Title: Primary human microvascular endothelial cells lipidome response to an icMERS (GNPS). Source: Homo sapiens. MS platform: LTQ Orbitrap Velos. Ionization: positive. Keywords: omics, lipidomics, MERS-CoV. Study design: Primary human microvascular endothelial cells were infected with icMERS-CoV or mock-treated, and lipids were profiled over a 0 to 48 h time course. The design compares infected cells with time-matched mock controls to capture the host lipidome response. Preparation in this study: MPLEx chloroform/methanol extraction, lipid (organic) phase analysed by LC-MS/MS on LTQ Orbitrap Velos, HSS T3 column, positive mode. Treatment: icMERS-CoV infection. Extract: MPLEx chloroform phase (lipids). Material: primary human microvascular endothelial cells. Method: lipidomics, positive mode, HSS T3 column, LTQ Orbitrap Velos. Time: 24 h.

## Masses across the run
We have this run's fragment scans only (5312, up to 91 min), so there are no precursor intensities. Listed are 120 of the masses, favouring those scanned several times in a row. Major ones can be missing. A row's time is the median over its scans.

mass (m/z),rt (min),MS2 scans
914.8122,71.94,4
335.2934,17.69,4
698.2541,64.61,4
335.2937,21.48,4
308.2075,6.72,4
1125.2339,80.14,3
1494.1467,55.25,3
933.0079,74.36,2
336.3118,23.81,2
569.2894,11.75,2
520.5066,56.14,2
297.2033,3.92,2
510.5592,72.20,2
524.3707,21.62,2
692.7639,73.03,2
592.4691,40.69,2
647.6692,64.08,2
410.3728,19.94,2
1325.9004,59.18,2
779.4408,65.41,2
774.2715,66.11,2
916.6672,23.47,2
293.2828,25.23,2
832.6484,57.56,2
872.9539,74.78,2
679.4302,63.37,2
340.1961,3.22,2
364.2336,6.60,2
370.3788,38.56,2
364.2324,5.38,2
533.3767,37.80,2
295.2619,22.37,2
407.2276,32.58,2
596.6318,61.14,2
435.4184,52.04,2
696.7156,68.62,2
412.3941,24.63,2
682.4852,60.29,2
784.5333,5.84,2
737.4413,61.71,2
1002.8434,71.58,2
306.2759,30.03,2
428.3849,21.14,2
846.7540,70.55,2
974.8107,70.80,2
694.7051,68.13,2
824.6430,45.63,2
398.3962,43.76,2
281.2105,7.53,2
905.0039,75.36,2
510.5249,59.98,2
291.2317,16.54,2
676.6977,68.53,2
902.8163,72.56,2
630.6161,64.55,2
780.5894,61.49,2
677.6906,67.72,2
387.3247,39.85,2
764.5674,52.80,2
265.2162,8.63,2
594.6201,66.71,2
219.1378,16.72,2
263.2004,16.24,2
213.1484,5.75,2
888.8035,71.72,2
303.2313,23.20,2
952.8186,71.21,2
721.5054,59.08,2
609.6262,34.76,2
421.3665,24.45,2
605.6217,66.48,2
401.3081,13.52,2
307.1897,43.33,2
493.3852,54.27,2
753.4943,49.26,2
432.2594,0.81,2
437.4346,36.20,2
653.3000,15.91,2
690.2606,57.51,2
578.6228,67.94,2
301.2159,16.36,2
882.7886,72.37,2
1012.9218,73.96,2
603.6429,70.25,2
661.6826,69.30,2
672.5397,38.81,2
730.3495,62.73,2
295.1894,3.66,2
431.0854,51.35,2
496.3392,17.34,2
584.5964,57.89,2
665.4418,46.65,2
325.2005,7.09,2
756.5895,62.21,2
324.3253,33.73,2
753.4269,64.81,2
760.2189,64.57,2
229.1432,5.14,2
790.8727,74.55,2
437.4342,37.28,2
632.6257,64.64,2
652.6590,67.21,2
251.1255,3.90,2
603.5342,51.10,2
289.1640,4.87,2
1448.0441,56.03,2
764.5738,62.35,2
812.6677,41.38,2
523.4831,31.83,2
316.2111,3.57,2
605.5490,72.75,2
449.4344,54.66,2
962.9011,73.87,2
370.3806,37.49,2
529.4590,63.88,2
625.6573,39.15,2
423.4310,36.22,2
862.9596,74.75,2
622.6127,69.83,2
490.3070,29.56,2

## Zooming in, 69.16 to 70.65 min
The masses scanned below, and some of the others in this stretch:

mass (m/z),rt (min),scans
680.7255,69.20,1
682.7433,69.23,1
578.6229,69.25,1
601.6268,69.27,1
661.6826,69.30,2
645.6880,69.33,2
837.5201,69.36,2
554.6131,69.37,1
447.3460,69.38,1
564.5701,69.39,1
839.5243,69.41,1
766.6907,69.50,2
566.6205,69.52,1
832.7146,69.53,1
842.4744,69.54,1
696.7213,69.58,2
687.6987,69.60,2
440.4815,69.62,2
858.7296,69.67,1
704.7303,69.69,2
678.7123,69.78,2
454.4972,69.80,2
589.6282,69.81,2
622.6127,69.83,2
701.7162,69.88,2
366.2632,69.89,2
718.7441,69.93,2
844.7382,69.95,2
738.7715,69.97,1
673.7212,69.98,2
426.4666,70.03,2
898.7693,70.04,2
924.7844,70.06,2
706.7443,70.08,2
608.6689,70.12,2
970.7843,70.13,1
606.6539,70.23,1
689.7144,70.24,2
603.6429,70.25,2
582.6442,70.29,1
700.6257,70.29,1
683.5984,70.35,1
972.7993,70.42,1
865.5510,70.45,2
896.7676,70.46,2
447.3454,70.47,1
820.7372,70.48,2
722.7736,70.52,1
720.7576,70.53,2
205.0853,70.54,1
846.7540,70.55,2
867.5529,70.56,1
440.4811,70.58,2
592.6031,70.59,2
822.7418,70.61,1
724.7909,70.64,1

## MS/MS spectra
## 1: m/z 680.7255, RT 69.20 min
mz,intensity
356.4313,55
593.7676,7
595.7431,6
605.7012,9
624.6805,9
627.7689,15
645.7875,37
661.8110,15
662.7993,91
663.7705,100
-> Reads as inorganic or metal-containing ion. (p = 0.65)

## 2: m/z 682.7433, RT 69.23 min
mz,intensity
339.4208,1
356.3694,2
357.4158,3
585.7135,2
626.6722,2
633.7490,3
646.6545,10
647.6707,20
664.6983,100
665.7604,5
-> Reads as inorganic or metal-containing ion. (p = 0.65)

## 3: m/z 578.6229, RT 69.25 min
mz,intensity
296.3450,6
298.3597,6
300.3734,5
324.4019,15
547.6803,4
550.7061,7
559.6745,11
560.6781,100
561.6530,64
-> Tentative composition C39H80NO+. This scan alone may not settle the call.

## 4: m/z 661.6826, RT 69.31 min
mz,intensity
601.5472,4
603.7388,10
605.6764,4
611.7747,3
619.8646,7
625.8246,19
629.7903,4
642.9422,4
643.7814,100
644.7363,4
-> Reads as inorganic or metal-containing ion. (p = 0.65)

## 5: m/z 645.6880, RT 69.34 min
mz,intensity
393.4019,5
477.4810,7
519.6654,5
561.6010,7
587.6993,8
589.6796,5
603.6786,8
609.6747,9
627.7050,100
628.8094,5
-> Reads as inorganic or metal-containing ion. (p = 0.65)

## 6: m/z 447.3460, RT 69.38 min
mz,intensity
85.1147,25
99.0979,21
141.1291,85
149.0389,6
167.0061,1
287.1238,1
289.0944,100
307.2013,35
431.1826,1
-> Tentative composition C28H47O4+. Much of the strong signal is not assigned to this ion.

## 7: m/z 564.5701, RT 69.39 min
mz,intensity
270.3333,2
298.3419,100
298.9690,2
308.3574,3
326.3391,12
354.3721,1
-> Tentative composition C37H74NO2+. This scan alone may not settle the call. Much of the strong signal is not assigned to this ion.

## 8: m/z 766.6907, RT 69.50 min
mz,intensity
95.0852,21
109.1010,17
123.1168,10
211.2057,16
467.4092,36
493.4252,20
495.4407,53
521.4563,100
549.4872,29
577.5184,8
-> Level 3: TG 44:1 | C47H88O6 | [M+NH4]+. Sum composition; the individual chains are not resolved.
Annotated peaks:
- 95.0852 = C7H11+
- 109.1010 = C8H13+
- 123.1168 = C9H15+
- 211.2057 = C14H27O+
- 467.4092 = C29H55O4+
- 493.4252 = C31H57O4+
- 495.4407 = C31H59O4+
- 521.4563 = C33H61O4+
- 549.4872 = C35H65O4+
- 577.5184 = C37H69O4+

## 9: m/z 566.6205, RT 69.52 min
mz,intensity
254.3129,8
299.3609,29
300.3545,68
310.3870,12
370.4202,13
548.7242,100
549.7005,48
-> Tentative composition C38H80NO+. This scan alone may not settle the call.

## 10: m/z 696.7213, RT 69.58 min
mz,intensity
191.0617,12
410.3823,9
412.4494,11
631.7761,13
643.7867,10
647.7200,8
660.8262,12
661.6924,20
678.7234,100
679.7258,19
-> Reads as inorganic or metal-containing ion. (p = 0.65)

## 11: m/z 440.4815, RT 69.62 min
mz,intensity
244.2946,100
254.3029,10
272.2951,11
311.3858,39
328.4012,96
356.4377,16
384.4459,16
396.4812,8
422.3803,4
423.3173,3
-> Ion formula C29H62NO+; adduct and structure open. This scan alone may not settle the call. Much of the strong signal is not assigned to this ion.

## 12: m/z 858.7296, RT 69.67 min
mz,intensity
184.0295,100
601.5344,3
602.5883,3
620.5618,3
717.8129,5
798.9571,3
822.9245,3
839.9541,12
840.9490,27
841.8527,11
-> Tentative composition C50H101NO7P+. This scan alone may not settle the call.

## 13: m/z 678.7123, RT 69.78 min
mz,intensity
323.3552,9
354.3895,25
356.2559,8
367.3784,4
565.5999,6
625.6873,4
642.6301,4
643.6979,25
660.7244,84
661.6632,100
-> Ion formula C45H92NO2+; adduct and structure open. This scan alone may not settle the call.

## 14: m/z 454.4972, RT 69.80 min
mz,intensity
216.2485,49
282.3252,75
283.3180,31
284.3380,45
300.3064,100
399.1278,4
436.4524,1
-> Ion formula C30H64NO+; adduct and structure open. This scan alone may not settle the call. Much of the strong signal is not assigned to this ion.

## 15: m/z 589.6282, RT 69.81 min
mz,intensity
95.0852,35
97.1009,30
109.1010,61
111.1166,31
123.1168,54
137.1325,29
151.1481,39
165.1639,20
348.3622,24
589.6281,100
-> Tentative composition C41H81O+. (p = 0.52).
Annotated peaks:
- 95.0852 = C7H11+
- 97.1009 = C7H13+
- 109.1010 = C8H13+
- 111.1166 = C8H15+
- 123.1168 = C9H15+
- 137.1325 = C10H17+
- 151.1481 = C11H19+
- 165.1639 = C12H21+
- 589.6281 = C41H81O+ (precursor)

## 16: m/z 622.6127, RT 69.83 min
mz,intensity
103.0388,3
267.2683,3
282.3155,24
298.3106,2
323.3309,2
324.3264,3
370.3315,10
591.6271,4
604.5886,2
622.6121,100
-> Tentative composition C40H80NO3+. This scan alone may not settle the call. (p = 0.72).
Annotated peaks:
- 103.0388 = C4H7O3+
- 267.2683 = C18H35O+
- 282.3155 = C19H40N+
- 298.3106 = C19H40NO+
- 323.3309 = C22H43O+
- 324.3264 = C21H42NO+
- 370.3315 = C22H44NO3+
- 622.6121 = C40H80NO3+ (precursor)

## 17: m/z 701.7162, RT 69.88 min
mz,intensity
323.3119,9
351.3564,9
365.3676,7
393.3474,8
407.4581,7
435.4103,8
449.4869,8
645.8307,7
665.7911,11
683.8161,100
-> Tentative composition C48H93O2+. This scan alone may not settle the call. Much of the strong signal is not assigned to this ion.

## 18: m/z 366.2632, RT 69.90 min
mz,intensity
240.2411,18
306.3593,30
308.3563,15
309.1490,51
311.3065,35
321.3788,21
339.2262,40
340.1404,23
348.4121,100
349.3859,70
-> Tentative composition C21H36NO4+. Much of the strong signal is not assigned to this ion.

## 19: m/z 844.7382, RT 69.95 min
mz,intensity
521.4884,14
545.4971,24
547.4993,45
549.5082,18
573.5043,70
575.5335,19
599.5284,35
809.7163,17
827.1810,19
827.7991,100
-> Tentative composition C53H98NO6+.

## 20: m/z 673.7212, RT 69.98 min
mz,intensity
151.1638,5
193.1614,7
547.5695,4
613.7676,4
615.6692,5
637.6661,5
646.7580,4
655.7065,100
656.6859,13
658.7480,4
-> Reads as inorganic or metal-containing ion. (p = 0.65)

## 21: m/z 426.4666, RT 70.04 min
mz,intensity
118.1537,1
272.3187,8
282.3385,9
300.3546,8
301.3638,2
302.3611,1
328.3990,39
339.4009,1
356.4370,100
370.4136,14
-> Ion formula C28H60NO+; adduct and structure open. This scan alone may not settle the call.

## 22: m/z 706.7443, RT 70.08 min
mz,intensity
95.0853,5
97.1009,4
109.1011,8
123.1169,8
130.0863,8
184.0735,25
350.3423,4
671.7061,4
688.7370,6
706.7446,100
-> Neutral losses: H2O to 688.7370, H2O + NH3 to 671.7061. Fragments with one fitting formula: 130.0863 C6H12NO2+, 123.1169 C9H15+, 109.1011 C8H13+, 97.1009 C7H13+, 95.0853 C7H11+. No confident formula. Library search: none.

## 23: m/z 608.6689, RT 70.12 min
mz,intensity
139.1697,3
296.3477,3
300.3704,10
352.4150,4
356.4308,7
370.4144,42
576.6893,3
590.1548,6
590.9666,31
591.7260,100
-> Tentative composition C41H86NO+. This scan alone may not settle the call.

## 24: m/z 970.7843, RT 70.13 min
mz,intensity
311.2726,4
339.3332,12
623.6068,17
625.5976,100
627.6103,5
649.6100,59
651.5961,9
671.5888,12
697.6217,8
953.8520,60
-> Tentative composition C63H104NO6+. This scan alone may not settle the call. (p = 0.81).
Annotated peaks:
- 311.2726 = C23H35+
- 649.6100 = C42H81O4+

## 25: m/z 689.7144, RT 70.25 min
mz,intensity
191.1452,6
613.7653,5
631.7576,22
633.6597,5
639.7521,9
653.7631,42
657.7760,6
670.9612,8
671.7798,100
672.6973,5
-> Reads as inorganic or metal-containing ion. (p = 0.65)

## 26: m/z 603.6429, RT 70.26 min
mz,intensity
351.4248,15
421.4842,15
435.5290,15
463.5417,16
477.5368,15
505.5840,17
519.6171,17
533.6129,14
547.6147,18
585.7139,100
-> Tentative composition C42H83O+. This scan alone may not settle the call.

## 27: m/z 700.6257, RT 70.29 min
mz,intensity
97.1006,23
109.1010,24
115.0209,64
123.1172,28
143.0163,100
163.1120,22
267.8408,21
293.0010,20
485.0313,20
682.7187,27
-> Tentative composition C42H86NO4S+. (p = 0.60).
Annotated peaks:
- 97.1006 = C7H13+
- 109.1010 = C8H13+
- 115.0209 = C5H7OS+
- 123.1172 = C9H15+
- 143.0163 = C6H7O2S+
- 163.1120 = C11H15O+

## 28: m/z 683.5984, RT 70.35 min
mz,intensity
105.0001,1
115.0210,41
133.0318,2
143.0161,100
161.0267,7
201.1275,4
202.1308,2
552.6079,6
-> Likely formula C42H82O4S ([M+H]+, ion C42H83O4S+). (p = 0.74).
Annotated peaks:
- 115.0210 = C5H7OS+
- 143.0161 = C6H7O2S+
- 161.0267 = C6H9O3S+
- 201.1275 = C14H17O+
Chance of each structure for C42H82O4S [M+H]+:
- octadecyl 3-(3-octadecoxy-3-oxopropyl)sulfanylpropanoate, CCCCCCCCCCCCCCCCCCOC(=O)CCSCCC(=O)OCCCCCCCCCCCCCCCCCC 45%
- CC(C)CCCCCCCCCCCCCCCOC(=O)CCSCCC(=O)OCCCCCCCCCCCCCCCC(C)C 4%
- none of these 51%

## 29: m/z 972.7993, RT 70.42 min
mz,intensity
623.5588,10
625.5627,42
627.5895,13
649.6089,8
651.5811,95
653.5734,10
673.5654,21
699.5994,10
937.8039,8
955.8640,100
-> Tentative composition C63H106NO6+. (p = 0.70).
Annotated peaks:
- 623.5588 = C39H75O5+
- 627.5895 = C39H79O5+
- 673.5654 = C42H75NO5+•

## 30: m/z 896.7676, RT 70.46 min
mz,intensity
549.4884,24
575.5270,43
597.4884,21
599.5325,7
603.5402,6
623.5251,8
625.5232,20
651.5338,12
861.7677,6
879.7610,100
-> Ion formula C57H102NO6+; adduct and structure open.

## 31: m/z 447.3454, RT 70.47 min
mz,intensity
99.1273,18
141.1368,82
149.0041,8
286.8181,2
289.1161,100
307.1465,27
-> Tentative composition C28H47O4+. This scan alone may not settle the call. Much of the strong signal is not assigned to this ion.

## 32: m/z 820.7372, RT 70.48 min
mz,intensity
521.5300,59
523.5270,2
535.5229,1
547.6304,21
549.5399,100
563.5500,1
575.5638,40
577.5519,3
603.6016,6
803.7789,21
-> Tentative composition C51H98NO6+.

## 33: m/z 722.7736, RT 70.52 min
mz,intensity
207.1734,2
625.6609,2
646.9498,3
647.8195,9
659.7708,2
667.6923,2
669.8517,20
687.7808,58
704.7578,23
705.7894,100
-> Tentative composition C48H100NO2+. This scan alone may not settle the call. Much of the strong signal is not assigned to this ion.

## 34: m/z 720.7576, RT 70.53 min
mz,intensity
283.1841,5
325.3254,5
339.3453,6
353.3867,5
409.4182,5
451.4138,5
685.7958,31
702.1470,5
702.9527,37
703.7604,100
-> Tentative composition C48H98NO2+. This scan alone may not settle the call.

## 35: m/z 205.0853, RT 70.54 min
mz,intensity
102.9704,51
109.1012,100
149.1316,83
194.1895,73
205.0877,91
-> Tentative composition C12H13O3+.

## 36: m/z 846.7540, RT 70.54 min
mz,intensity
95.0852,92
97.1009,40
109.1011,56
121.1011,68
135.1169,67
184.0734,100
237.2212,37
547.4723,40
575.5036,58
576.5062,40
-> Lipid: TG 50:3 (C53H96O6, [M+NH4]+).
Annotated peaks:
- 95.0852 = C7H11+
- 97.1009 = C7H13+
- 109.1011 = C8H13+
- 121.1011 = C9H13+
- 135.1169 = C10H15+
- 237.2212 = C16H29O+
- 547.4723 = C35H63O4+
- 575.5036 = C37H67O4+

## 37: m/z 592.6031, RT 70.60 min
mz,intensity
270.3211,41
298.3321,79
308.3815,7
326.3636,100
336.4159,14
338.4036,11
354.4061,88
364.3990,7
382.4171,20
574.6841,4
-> Tentative composition C39H78NO2+. This scan alone may not settle the call. Much of the strong signal is not assigned to this ion.

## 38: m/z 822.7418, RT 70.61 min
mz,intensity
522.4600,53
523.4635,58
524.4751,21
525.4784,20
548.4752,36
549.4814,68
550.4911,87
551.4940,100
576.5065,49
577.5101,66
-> No confident formula. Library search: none.

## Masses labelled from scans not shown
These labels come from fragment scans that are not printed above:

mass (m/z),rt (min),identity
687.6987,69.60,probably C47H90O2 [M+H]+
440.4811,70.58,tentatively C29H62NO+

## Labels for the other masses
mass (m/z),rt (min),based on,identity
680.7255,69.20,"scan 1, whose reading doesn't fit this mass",not assigned
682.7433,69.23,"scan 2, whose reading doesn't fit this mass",not assigned
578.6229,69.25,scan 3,tentatively C39H80NO+
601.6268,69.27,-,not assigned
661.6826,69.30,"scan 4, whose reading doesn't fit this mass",not assigned
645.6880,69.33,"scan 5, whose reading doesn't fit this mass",not assigned
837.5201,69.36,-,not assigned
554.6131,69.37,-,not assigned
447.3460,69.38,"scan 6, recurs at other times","tentatively C28H47O4+ (the spectrum may be mixed) (perhaps background, or a peak's tail)"
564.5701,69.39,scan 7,tentatively C37H74NO2+ (the spectrum may be mixed)
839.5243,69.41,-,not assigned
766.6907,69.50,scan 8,"TG 44:1, C47H88O6 [M+NH4]+"
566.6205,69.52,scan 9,tentatively C38H80NO+
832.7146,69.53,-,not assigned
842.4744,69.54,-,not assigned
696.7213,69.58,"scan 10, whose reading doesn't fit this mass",not assigned
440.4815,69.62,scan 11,probably C29H62NO+ (the spectrum may be mixed)
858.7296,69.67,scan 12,tentatively C50H101NO7P+
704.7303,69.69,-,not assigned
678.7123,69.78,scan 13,probably C45H92NO2+
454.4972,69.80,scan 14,probably C30H64NO+ (the spectrum may be mixed)
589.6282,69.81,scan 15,tentatively C41H81O+
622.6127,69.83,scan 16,tentatively C40H80NO3+
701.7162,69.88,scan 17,tentatively C48H93O2+ (the spectrum may be mixed)
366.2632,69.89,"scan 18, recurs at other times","tentatively C21H36NO4+ (the spectrum may be mixed) (perhaps background, or a peak's tail)"
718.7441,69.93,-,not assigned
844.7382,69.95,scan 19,tentatively C53H98NO6+
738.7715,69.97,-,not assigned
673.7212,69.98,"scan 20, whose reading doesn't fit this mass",not assigned
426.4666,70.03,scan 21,probably C28H60NO+
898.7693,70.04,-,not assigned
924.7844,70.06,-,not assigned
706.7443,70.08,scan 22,not assigned
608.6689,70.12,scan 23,tentatively C41H86NO+
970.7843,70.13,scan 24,tentatively C63H104NO6+
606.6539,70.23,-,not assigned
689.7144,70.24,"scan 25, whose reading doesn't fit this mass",not assigned
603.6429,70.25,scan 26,tentatively C42H83O+
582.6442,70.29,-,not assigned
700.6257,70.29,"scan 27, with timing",probably [M+NH4]+ of the molecule that gives 683.5984 (C42H82O4S)
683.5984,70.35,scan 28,probably C42H82O4S [M+H]+
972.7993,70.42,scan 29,tentatively C63H106NO6+
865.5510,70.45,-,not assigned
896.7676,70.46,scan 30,probably C57H102NO6+
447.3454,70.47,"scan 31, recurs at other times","tentatively C28H47O4+ (the spectrum may be mixed) (perhaps background, or a peak's tail)"
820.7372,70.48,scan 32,tentatively C51H98NO6+
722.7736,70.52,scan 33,tentatively C48H100NO2+ (the spectrum may be mixed)
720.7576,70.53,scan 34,tentatively C48H98NO2+
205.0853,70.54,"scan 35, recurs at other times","tentatively C12H13O3+ (perhaps background, or a peak's tail)"
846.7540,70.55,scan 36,"TG 50:3, C53H96O6 [M+NH4]+"
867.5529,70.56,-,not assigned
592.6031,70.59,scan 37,tentatively C39H78NO2+ (the spectrum may be mixed)
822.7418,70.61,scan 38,not assigned
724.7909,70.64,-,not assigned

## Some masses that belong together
- At 70.35 min, 2 masses probably come from one molecule, C42H82O4S: 683.5984 [M+H]+ and 700.6257 [M+NH4]+.